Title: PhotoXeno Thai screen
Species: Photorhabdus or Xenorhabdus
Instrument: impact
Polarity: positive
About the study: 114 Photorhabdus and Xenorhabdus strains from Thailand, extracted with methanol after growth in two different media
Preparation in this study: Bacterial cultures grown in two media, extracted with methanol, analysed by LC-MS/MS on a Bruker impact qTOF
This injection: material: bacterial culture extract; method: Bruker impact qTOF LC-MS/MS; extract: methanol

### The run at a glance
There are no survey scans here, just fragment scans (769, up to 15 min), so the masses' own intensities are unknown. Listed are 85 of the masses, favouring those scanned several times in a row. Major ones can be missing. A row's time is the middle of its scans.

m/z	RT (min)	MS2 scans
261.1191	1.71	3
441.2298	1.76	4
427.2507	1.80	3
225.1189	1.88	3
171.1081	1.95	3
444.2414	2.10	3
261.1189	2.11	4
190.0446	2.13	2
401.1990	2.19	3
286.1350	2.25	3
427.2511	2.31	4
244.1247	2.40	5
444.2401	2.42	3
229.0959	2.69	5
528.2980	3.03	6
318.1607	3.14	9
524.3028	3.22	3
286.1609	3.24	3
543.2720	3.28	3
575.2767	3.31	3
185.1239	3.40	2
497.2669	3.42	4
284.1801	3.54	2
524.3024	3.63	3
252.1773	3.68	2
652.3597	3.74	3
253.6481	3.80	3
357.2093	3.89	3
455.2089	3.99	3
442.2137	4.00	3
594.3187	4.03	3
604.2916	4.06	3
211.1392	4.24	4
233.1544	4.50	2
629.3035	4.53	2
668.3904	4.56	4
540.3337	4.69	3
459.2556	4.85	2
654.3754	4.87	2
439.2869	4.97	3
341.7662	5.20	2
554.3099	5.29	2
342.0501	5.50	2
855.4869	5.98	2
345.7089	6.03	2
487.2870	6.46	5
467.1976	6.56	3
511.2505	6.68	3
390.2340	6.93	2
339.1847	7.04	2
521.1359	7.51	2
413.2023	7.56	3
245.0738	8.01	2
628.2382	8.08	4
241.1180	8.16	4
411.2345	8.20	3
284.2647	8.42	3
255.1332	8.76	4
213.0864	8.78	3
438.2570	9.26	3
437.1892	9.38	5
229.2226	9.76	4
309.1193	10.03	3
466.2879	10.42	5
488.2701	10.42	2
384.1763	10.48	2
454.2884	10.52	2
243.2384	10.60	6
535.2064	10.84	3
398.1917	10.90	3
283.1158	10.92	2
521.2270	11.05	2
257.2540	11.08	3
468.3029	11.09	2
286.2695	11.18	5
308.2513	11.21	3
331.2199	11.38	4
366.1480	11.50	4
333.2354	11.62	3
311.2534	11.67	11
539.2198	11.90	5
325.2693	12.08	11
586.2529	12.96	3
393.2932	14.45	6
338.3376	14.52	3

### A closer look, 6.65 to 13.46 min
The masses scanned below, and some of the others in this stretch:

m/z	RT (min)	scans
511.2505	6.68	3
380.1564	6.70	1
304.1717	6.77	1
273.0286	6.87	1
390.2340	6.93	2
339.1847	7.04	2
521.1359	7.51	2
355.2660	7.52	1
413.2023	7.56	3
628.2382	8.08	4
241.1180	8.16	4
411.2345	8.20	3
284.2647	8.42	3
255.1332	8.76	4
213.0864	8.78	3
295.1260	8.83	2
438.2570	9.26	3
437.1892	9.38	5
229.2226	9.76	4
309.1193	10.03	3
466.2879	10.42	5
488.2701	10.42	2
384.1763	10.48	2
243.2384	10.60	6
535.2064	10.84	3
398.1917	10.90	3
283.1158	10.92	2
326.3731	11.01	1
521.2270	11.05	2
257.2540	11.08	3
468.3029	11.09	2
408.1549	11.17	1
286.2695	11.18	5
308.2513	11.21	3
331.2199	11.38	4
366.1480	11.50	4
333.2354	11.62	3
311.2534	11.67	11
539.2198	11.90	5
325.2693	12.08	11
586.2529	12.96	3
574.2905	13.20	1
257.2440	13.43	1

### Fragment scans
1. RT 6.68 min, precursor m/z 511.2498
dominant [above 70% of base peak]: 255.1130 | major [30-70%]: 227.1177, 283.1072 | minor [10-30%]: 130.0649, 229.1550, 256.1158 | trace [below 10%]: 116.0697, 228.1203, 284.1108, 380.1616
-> C27H35N4O6+; most likely C27H34N4O6 as [M+H]+. No structure assigned.
Annotated peaks:
  m/z 283.1072 C16H15N2O3+
  m/z 227.1177 C14H15N2O+
  m/z 130.0649 C9H8N+

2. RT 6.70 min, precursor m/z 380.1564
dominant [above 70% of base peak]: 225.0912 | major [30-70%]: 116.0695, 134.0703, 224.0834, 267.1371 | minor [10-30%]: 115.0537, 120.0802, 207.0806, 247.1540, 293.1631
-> Low-mass fragments fit 116.0695 C5H10NO2+. Candidate ion formulas, none certain: C21H22N3O4+, score 0.38. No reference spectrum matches.

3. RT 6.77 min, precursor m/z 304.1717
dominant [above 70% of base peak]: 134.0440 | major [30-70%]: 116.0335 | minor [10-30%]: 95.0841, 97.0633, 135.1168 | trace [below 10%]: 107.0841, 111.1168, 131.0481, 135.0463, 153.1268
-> C14H26NO6+; most likely C14H25NO6 as [M+H]+. No structure assigned.
Ranked candidates for C14H25NO6 [M+H]+:
  3-hydroxydecanoyl aspartic acid, CCCCCCCC(O)CC(=O)NC(CC(=O)O)C(=O)O (in silico), p=15%
  not listed, p=85%
Annotated peaks:
  m/z 153.1268 C10H17O+
  m/z 135.1168 C10H15+
  m/z 134.0440 C4H8NO4+
  m/z 116.0335 C4H6NO3+
  m/z 111.1168 C8H15+
  m/z 107.0841 C8H11+
  m/z 97.0633 C6H9O+
  m/z 95.0841 C7H11+

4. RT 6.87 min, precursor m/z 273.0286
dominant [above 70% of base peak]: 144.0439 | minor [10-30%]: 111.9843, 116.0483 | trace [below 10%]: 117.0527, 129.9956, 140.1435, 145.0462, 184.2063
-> C13H9N2O3S+; most likely C13H8N2O3S as [M+H]+. No structure assigned.
Ranked candidates for C13H8N2O3S [M+H]+:
  Indolokine A5, O=C(O)c1csc(C(=O)c2c[nH]c3ccccc23)n1, p=48%
  1H-indole-3-carbonyl 1,3-thiazole-4-carboxylate, O=C(OC(=O)c1c[nH]c2ccccc12)c1cscn1, p=8%
  not listed, p=44%
Annotated peaks:
  m/z 144.0439 C9H6NO+
  m/z 129.9956 C4H4NO2S+
  m/z 116.0483 C8H6N+
  m/z 111.9843 C4H2NOS+

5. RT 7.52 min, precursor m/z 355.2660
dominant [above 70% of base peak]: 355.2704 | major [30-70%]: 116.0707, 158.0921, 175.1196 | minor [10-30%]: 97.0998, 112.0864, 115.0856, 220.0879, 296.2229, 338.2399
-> Level 3: related to FA 14:1 amide of arginine, with -C2H4 (-28.0313 Da). Ion C18H35N4O3+, neutral C18H34N4O3. The scaffold is a hypothesis.
Annotated peaks:
  m/z 355.2704 C18H35N4O3+ precursor
  m/z 338.2399 C18H32N3O3+ loss of NH3
  m/z 296.2229 C17H30NO3+ loss of CH5N3
  m/z 158.0921 C6H12N3O2+
  m/z 116.0707 C5H10NO2+
  m/z 115.0856 C5H11N2O+
  m/z 112.0864 C5H10N3+
  m/z 97.0998 C7H13+

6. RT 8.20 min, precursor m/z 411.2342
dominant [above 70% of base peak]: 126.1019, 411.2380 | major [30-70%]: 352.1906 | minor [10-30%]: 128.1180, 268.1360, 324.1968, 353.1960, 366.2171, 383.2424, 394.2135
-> Precursor loses CO to 383.2424. No confident formula. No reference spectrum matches.

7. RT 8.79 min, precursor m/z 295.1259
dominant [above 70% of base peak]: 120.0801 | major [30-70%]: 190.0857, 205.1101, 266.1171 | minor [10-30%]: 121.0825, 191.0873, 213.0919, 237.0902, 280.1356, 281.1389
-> C14H19N2O5+; most likely C14H18N2O5 as [M+H]+. No structure assigned. Class: Carboxylic acids and derivatives.
Annotated peaks:
  m/z 190.0857 C11H12NO2+

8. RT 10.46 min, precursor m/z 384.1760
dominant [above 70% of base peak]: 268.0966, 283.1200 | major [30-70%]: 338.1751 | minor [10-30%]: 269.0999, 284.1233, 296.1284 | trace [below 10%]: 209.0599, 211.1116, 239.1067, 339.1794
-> C22H26NO5+; most likely C22H25NO5 as [M+H]+. No structure assigned.
Annotated peaks:
  m/z 338.1751 C21H24NO3+ loss of CH2O2
  m/z 296.1284 C18H18NO3+ loss of C4H8O2
  m/z 268.0966 C16H14NO3+
  m/z 239.1067 C16H15O2+
  m/z 211.1116 C15H15O+
  m/z 209.0599 C14H9O2+

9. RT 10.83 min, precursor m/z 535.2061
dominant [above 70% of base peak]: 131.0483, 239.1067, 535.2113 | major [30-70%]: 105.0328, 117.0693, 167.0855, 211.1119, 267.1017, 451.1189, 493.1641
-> C34H31O6+; most likely C34H30O6 as [M+H]+. No structure assigned.
Ranked candidates for C34H30O6 [M+H]+:
  CC(C)C1=C(O)C(=O)C(C=Cc2ccccc2)=C(C2=C(C=Cc3ccccc3)C(=O)C(O)=C(C(C)C)C2=O)C1=O (in silico), p=12%
  not listed, p=88%
Annotated peaks:
  m/z 535.2113 C34H31O6+ precursor
  m/z 493.1641 C31H25O6+ loss of C3H6
  m/z 451.1189 C28H19O6+ loss of C6H12
  m/z 267.1017 C17H15O3+
  m/z 239.1067 C16H15O2+
  m/z 211.1119 C15H15O+
  m/z 167.0855 C13H11+
  m/z 131.0483 C9H7O+
  m/z 117.0693 C9H9+
  m/z 105.0328 C7H5O+

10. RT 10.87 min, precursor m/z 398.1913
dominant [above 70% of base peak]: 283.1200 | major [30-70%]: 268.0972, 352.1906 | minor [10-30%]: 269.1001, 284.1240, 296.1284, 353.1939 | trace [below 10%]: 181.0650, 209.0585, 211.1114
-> C23H28NO5+; most likely C23H27NO5 as [M+H]+. No structure assigned.
Annotated peaks:
  m/z 352.1906 C22H26NO3+ loss of CH2O2
  m/z 296.1284 C18H18NO3+
  m/z 268.0972 C16H14NO3+
  m/z 211.1114 C15H15O+
  m/z 209.0585 C14H9O2+
  m/z 181.0650 C13H9O+

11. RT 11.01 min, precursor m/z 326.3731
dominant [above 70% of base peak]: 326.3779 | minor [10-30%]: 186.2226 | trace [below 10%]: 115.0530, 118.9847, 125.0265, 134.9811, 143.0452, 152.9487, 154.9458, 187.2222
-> [M]+ of C22H48N; a weak lead is Didecyl-dimethylammonium, CCCCCCCCCC[N+](C)(C)CCCCCCCCCC or something close to it.
Annotated peaks:
  m/z 326.3779 C22H48N+ precursor
  m/z 186.2226 C12H28N+

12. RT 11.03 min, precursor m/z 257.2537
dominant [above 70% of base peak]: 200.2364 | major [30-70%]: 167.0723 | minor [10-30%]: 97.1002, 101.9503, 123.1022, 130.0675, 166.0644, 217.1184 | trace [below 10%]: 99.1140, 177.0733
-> No confident formula. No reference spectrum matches.

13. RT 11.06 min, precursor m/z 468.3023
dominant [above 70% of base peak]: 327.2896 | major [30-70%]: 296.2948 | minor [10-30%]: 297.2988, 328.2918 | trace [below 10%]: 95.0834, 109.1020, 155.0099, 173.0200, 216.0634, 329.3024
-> The ion is C22H47NO7P+. Class: Glycerophospholipids.
Annotated peaks:
  m/z 327.2896 C20H39O3+
  m/z 296.2948 C19H38NO+

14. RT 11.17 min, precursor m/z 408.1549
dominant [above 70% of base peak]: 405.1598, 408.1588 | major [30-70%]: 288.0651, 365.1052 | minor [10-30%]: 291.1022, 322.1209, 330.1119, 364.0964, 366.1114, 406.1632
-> Precursor loses C3H6 to 366.1114, C6H6 to 330.1119. No confident formula. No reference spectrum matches.

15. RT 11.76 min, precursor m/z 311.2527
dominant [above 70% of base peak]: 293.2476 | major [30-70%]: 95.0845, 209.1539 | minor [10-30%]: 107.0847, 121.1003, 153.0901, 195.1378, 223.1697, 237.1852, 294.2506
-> The ion is C19H35O3+.
Annotated peaks:
  m/z 293.2476 C19H33O2+ loss of H2O
  m/z 237.1852 C15H25O2+ loss of C4H10O
  m/z 223.1697 C14H23O2+ loss of C5H12O
  m/z 209.1539 C13H21O2+
  m/z 195.1378 C12H19O2+
  m/z 153.0901 C9H13O2+
  m/z 121.1003 C9H13+
  m/z 107.0847 C8H11+
  m/z 95.0845 C7H11+

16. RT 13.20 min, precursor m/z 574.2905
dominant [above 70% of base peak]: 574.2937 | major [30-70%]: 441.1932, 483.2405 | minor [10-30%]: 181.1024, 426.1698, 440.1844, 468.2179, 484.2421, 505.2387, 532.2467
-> Precursor loses C3H6 to 532.2467. Candidate ion formulas, none certain: C38H40NO4+, score 0.23. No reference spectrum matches.

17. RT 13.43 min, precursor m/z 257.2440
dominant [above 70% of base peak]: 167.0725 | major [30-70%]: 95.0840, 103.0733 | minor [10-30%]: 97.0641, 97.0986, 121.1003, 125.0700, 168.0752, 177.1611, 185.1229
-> No confident formula. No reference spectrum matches.

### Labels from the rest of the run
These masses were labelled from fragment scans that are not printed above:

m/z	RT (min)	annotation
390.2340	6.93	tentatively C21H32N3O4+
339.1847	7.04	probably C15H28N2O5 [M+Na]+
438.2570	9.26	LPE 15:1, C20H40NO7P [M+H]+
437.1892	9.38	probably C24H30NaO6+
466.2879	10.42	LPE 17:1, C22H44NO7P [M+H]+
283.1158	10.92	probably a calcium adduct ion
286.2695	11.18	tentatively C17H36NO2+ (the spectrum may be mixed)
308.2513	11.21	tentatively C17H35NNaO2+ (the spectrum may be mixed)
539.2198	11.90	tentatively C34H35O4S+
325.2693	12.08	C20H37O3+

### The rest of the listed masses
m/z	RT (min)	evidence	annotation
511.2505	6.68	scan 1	probably C27H34N4O6 [M+H]+
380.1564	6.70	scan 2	unassigned
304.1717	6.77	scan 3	probably C14H25NO6 [M+H]+
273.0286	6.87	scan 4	probably C13H8N2O3S [M+H]+
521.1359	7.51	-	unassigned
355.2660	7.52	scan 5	C18H35N4O3+
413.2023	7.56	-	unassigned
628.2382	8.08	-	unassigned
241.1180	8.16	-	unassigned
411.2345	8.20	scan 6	unassigned
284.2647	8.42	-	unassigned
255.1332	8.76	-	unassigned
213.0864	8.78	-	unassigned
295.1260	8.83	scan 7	probably C14H18N2O5 [M+H]+
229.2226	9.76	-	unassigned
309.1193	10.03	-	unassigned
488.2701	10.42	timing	probably [M+Na]+ of the molecule that gives 466.2879 (LPE 17:1)
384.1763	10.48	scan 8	probably C22H25NO5 [M+H]+
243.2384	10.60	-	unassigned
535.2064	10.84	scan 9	probably C34H30O6 [M+H]+
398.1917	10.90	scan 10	probably C23H27NO5 [M+H]+
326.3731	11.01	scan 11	tentatively Didecyl-dimethylammonium or an isomer, C22H48N [M]+, usually a lab contaminant
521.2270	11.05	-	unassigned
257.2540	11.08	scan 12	unassigned
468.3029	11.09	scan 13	C22H47NO7P+
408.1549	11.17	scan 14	unassigned
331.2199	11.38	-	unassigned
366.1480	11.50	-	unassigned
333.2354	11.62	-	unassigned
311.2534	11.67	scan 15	C19H35O3+
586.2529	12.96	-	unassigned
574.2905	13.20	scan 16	unassigned
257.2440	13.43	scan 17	unassigned

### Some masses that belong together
- At 10.42 min, 2 masses probably come from one molecule, LPE 17:1 (C22H44NO7P): 466.2879 [M+H]+ and 488.2701 [M+Na]+.